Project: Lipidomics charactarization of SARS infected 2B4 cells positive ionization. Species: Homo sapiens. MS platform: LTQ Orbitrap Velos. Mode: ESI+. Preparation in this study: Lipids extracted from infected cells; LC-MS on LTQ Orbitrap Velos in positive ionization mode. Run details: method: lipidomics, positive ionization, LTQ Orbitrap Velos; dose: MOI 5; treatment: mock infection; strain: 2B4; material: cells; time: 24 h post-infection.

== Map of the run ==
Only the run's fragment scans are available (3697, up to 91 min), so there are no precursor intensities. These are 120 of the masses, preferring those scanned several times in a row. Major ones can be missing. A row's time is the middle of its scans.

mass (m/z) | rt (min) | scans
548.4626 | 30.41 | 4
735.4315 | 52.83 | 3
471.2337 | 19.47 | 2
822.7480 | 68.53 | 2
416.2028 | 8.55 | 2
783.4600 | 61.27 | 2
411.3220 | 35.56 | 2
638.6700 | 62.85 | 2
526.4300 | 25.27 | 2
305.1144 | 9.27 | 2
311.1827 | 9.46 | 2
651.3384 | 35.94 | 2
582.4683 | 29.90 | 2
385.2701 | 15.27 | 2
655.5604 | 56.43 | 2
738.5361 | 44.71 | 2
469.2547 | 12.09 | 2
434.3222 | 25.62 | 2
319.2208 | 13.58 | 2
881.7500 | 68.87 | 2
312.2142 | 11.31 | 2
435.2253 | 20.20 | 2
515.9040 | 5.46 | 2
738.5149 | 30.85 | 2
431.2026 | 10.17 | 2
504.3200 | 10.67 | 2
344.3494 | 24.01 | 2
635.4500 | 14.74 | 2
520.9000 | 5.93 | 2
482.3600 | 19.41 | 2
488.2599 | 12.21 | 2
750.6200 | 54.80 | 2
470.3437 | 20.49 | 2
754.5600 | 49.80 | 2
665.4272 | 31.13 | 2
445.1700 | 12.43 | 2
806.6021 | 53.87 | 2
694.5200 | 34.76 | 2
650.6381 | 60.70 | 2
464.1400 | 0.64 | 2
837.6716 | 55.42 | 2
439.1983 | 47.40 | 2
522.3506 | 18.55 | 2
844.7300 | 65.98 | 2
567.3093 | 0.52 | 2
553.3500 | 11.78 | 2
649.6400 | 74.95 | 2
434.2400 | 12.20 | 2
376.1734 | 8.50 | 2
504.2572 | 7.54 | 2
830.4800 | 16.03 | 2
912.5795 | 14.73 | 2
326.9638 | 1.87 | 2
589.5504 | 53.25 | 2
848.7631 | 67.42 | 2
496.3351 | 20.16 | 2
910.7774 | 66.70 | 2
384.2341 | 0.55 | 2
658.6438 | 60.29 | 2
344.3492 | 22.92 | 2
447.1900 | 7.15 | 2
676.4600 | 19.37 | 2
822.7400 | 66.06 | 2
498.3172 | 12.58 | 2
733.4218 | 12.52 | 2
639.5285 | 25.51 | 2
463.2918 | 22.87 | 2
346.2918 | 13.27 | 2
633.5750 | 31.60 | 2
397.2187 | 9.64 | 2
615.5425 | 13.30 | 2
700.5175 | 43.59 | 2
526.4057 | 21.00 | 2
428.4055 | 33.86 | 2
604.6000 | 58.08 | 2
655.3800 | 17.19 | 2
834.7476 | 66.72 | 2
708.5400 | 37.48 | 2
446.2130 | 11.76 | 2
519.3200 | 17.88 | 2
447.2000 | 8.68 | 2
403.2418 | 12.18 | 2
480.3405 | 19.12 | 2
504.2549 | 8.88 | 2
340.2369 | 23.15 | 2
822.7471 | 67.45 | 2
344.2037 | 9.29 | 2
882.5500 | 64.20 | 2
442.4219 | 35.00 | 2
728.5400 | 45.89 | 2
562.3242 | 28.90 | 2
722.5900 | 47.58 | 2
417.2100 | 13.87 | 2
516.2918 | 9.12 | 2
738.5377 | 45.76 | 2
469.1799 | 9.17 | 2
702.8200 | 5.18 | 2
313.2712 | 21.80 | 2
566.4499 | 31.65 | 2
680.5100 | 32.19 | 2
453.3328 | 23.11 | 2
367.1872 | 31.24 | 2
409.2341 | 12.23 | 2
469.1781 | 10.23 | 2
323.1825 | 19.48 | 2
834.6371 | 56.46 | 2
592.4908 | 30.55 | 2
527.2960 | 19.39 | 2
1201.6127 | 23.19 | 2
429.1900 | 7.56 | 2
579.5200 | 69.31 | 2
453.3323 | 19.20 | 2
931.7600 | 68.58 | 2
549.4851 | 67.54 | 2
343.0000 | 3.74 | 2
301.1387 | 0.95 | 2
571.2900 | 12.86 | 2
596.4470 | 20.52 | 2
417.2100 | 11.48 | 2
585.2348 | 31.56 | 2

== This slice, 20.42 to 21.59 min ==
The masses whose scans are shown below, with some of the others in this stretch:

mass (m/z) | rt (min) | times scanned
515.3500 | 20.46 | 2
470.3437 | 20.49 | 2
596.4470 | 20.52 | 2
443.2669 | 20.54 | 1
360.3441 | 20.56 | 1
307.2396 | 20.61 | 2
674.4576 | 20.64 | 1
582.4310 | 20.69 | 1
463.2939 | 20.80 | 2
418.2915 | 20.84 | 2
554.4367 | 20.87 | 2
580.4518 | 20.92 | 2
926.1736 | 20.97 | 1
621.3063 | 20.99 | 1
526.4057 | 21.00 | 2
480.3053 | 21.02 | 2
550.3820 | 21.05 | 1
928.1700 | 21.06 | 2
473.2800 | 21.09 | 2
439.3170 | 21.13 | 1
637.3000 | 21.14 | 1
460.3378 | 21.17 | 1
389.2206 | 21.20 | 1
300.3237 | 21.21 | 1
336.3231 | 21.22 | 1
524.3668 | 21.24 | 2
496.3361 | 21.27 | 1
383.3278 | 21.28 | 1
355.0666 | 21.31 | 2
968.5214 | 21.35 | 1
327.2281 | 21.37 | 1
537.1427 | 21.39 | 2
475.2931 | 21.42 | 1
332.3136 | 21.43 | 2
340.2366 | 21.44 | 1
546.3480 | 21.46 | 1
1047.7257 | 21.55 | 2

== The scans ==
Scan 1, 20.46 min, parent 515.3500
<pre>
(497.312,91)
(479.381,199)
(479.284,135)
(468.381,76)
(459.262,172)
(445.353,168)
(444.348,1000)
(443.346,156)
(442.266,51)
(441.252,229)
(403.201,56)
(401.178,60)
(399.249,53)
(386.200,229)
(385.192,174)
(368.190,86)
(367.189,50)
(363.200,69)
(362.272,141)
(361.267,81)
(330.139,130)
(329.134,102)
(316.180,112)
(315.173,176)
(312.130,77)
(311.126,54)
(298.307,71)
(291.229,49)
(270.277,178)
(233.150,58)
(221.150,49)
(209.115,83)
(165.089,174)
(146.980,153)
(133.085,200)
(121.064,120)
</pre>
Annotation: Fragments with one fitting formula: 133.085 C6H13O3+, 121.064 C8H9O+. Possible markers: 133.085 (polyethylene glycol unit).

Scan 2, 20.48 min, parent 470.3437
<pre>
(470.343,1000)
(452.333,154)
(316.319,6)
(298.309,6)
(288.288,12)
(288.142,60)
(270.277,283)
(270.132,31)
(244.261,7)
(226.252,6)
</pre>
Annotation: Ion formula probably C26H48NO6+. This scan alone may not settle the call.
Assigned peaks: 470.343 C26H48NO6+ precursor | 452.333 C26H46NO5+ (loss of H2O) | 288.288 C17H38NO2+ | 288.142 C13H22NO6+ | 270.277 C17H36NO+ | 270.132 C13H20NO5+

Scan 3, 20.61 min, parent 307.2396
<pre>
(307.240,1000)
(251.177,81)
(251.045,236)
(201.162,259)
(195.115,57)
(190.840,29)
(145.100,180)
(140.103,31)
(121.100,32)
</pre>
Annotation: Precursor loses C4H8 to 251.177. Fragments with one fitting formula: 145.100 C11H13+, 121.100 C9H13+.

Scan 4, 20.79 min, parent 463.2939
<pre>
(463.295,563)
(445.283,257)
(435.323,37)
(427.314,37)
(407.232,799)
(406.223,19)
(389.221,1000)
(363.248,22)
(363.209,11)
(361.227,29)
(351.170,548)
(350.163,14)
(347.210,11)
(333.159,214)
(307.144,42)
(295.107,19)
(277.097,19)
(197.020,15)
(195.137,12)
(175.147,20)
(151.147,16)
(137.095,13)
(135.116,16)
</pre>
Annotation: Precursor loses H2O to 445.283, C4H8 to 407.232. Candidate ion formulas, none certain: C27H44O4P+, score 0.37.

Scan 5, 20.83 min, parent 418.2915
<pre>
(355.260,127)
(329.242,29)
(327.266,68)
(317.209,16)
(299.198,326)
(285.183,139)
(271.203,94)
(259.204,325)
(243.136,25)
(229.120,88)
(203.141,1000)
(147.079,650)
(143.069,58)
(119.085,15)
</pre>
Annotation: Ion formula C25H40NO4+; adduct and structure open.
Assigned peaks: 355.260 C24H35O2+ (loss of CH5NO2) | 327.266 C23H35O+ (loss of C2H5NO3) | 299.198 C20H27O2+ | 285.183 C19H25O2+ | 271.203 C19H27O+ | 259.204 C18H27O+ | 229.120 C15H17O2+ | 203.141 C14H19O+ | 147.079 C10H11O+ | 143.069 C7H11O3+

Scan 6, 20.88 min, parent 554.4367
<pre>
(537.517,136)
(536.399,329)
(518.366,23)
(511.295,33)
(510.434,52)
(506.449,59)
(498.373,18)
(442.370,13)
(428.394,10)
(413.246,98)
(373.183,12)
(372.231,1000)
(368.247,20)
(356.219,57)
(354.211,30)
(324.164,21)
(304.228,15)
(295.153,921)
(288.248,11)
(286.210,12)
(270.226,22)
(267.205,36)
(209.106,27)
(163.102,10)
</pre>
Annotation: Ion formula C32H60NO6+; adduct and structure open. This scan alone may not settle the call.

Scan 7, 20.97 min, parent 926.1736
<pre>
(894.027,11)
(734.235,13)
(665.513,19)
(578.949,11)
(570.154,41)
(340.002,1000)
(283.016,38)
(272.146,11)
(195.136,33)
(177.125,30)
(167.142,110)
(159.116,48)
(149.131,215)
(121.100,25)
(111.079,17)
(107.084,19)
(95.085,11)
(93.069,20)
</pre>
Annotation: Fragments with one fitting formula: 167.142 C11H19O+, 149.131 C11H17+.

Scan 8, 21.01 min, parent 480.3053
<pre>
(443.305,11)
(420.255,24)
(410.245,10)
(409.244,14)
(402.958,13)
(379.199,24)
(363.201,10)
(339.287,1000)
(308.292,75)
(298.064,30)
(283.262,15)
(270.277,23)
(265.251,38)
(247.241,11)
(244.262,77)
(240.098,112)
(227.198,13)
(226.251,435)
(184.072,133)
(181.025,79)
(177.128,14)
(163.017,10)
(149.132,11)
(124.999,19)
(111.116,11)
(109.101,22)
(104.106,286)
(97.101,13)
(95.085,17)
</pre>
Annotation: Ion formula C23H47NO7P+; adduct and structure open. Likely class: Glycerophospholipids.
Assigned peaks: 339.287 C21H39O3+ | 308.292 C20H38NO+ | 244.262 C15H34NO+ | 240.098 C8H19NO5P+ | 226.251 C15H32N+ | 184.072 C5H15NO4P+ | 181.025 C5H10O5P+ | 104.106 C5H14NO+

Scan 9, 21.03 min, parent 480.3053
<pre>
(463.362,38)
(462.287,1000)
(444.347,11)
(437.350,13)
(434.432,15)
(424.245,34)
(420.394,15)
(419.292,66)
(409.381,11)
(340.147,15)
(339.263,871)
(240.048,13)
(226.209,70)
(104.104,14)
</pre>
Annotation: Ion formula C23H47NO7P+; adduct and structure open. This scan alone may not settle the call.

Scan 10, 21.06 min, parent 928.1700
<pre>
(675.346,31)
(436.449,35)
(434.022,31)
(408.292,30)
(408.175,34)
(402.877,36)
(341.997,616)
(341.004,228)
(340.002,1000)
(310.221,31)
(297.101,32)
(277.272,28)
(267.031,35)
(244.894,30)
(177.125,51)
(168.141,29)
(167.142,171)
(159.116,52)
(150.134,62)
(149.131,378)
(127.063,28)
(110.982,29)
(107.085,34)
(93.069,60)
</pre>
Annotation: Fragments with one fitting formula: 159.116 C12H15+, 149.131 C11H17+, 93.069 C7H9+.

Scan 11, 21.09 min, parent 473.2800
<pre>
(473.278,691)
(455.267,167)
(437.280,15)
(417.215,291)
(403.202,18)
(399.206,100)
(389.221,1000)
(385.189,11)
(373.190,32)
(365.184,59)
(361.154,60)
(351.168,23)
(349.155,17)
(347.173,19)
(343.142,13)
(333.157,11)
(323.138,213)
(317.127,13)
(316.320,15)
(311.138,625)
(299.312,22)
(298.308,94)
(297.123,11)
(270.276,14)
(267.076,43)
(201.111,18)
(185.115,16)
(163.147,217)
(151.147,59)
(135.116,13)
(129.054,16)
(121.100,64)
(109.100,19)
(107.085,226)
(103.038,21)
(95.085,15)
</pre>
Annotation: Fragments with one fitting formula: 163.147 C12H19+, 151.147 C11H19+, 121.100 C9H13+, 107.085 C8H11+.

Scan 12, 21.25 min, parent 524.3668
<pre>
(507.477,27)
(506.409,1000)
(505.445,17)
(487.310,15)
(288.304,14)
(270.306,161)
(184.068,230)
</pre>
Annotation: Ion formula probably C26H55NO7P+. Much of the strong signal is not assigned to this ion.

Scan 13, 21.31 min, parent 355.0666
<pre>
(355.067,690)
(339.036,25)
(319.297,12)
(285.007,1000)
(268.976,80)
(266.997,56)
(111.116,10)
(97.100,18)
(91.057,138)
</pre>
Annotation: Likely siloxane background ion.

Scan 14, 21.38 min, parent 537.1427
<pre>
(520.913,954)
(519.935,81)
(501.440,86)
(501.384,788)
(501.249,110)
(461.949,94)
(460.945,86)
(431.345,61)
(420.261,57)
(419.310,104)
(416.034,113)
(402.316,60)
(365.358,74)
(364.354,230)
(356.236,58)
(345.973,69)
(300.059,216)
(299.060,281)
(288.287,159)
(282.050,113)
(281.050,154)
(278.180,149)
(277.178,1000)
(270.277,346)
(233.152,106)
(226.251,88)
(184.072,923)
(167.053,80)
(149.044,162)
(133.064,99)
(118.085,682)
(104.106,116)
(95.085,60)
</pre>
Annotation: Fragments with one fitting formula: 118.085 C5H12NO2+, 104.106 C5H14NO+, 95.085 C7H11+.

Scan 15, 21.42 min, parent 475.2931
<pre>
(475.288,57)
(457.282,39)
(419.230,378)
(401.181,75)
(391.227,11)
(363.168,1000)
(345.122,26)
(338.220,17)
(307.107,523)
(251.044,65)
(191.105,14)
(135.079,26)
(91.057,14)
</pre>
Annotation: Likely formula C28H43O4P ([M+H]+, ion C28H44O4P+). Likely class: Organic phosphoric acids and derivatives.
Assigned peaks: 475.288 C28H44O4P+ precursor | 419.230 C24H36O4P+ (loss of C4H8) | 363.168 C20H28O4P+ | 307.107 C16H20O4P+ | 251.044 C12H12O4P+
Ranked candidates for C28H43O4P [M+H]+: bis(2,4-ditert-butylphenyl) hydrogen phosphate, CC(C)(C)c1ccc(OP(=O)(O)Oc2ccc(C(C)(C)C)cc2C(C)(C)C)c(C(C)(C)C)c1, p=0.35 | not listed, p=0.65

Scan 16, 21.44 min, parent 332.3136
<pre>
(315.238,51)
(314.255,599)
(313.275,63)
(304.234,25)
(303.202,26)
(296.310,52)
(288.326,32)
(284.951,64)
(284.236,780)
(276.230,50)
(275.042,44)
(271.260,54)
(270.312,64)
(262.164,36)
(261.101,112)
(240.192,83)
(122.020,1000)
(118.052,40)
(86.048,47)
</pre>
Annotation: Ion formula probably C19H42NO3+. This scan alone may not settle the call.

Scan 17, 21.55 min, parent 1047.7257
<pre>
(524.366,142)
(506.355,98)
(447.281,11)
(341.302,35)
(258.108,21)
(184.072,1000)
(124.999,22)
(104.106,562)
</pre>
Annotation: Ion formula C52H109N2O14P2+; adduct and structure open. Likely class: Glycerophospholipids.
Assigned peaks: 506.355 C26H53NO6P+ | 184.072 C5H15NO4P+ | 104.106 C5H14NO+

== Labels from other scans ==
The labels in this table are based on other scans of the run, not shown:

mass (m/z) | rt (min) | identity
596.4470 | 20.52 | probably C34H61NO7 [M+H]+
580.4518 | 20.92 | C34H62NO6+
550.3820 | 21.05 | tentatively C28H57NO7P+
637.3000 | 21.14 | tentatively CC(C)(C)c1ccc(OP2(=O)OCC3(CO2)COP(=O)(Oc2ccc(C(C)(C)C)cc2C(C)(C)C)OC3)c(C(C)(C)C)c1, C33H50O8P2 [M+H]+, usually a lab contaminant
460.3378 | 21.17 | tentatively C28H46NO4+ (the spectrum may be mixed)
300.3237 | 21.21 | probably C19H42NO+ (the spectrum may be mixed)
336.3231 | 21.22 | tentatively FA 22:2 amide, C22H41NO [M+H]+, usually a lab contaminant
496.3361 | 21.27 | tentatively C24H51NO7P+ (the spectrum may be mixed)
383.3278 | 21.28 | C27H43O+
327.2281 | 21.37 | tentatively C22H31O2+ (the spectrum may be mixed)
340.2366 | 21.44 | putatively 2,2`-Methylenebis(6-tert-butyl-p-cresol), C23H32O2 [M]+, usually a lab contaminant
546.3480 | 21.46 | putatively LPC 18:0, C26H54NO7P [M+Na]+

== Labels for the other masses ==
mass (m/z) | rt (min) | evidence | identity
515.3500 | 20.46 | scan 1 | no label
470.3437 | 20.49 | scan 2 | tentatively C26H48NO6+
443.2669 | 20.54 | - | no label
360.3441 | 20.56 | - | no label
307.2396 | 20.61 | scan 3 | no label
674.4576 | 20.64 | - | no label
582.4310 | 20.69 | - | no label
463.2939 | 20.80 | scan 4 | no label
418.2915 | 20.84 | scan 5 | C25H40NO4+
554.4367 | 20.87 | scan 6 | probably C32H60NO6+
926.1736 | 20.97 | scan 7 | no label
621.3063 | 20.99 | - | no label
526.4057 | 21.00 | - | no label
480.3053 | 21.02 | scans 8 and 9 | C23H47NO7P+
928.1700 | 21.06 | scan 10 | no label
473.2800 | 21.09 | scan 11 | no label
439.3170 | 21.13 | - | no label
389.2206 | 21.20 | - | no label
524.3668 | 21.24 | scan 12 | tentatively C26H55NO7P+ (the spectrum may be mixed)
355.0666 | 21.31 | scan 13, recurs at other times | probably a siloxane background ion (perhaps background, or a peak's tail)
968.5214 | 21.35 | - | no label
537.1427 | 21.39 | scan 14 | no label
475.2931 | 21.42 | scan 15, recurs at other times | probably C28H43O4P [M+H]+ (perhaps background, or a peak's tail)
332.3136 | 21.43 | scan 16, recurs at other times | tentatively C19H42NO3+ (perhaps background, or a peak's tail)
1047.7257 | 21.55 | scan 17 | C52H109N2O14P2+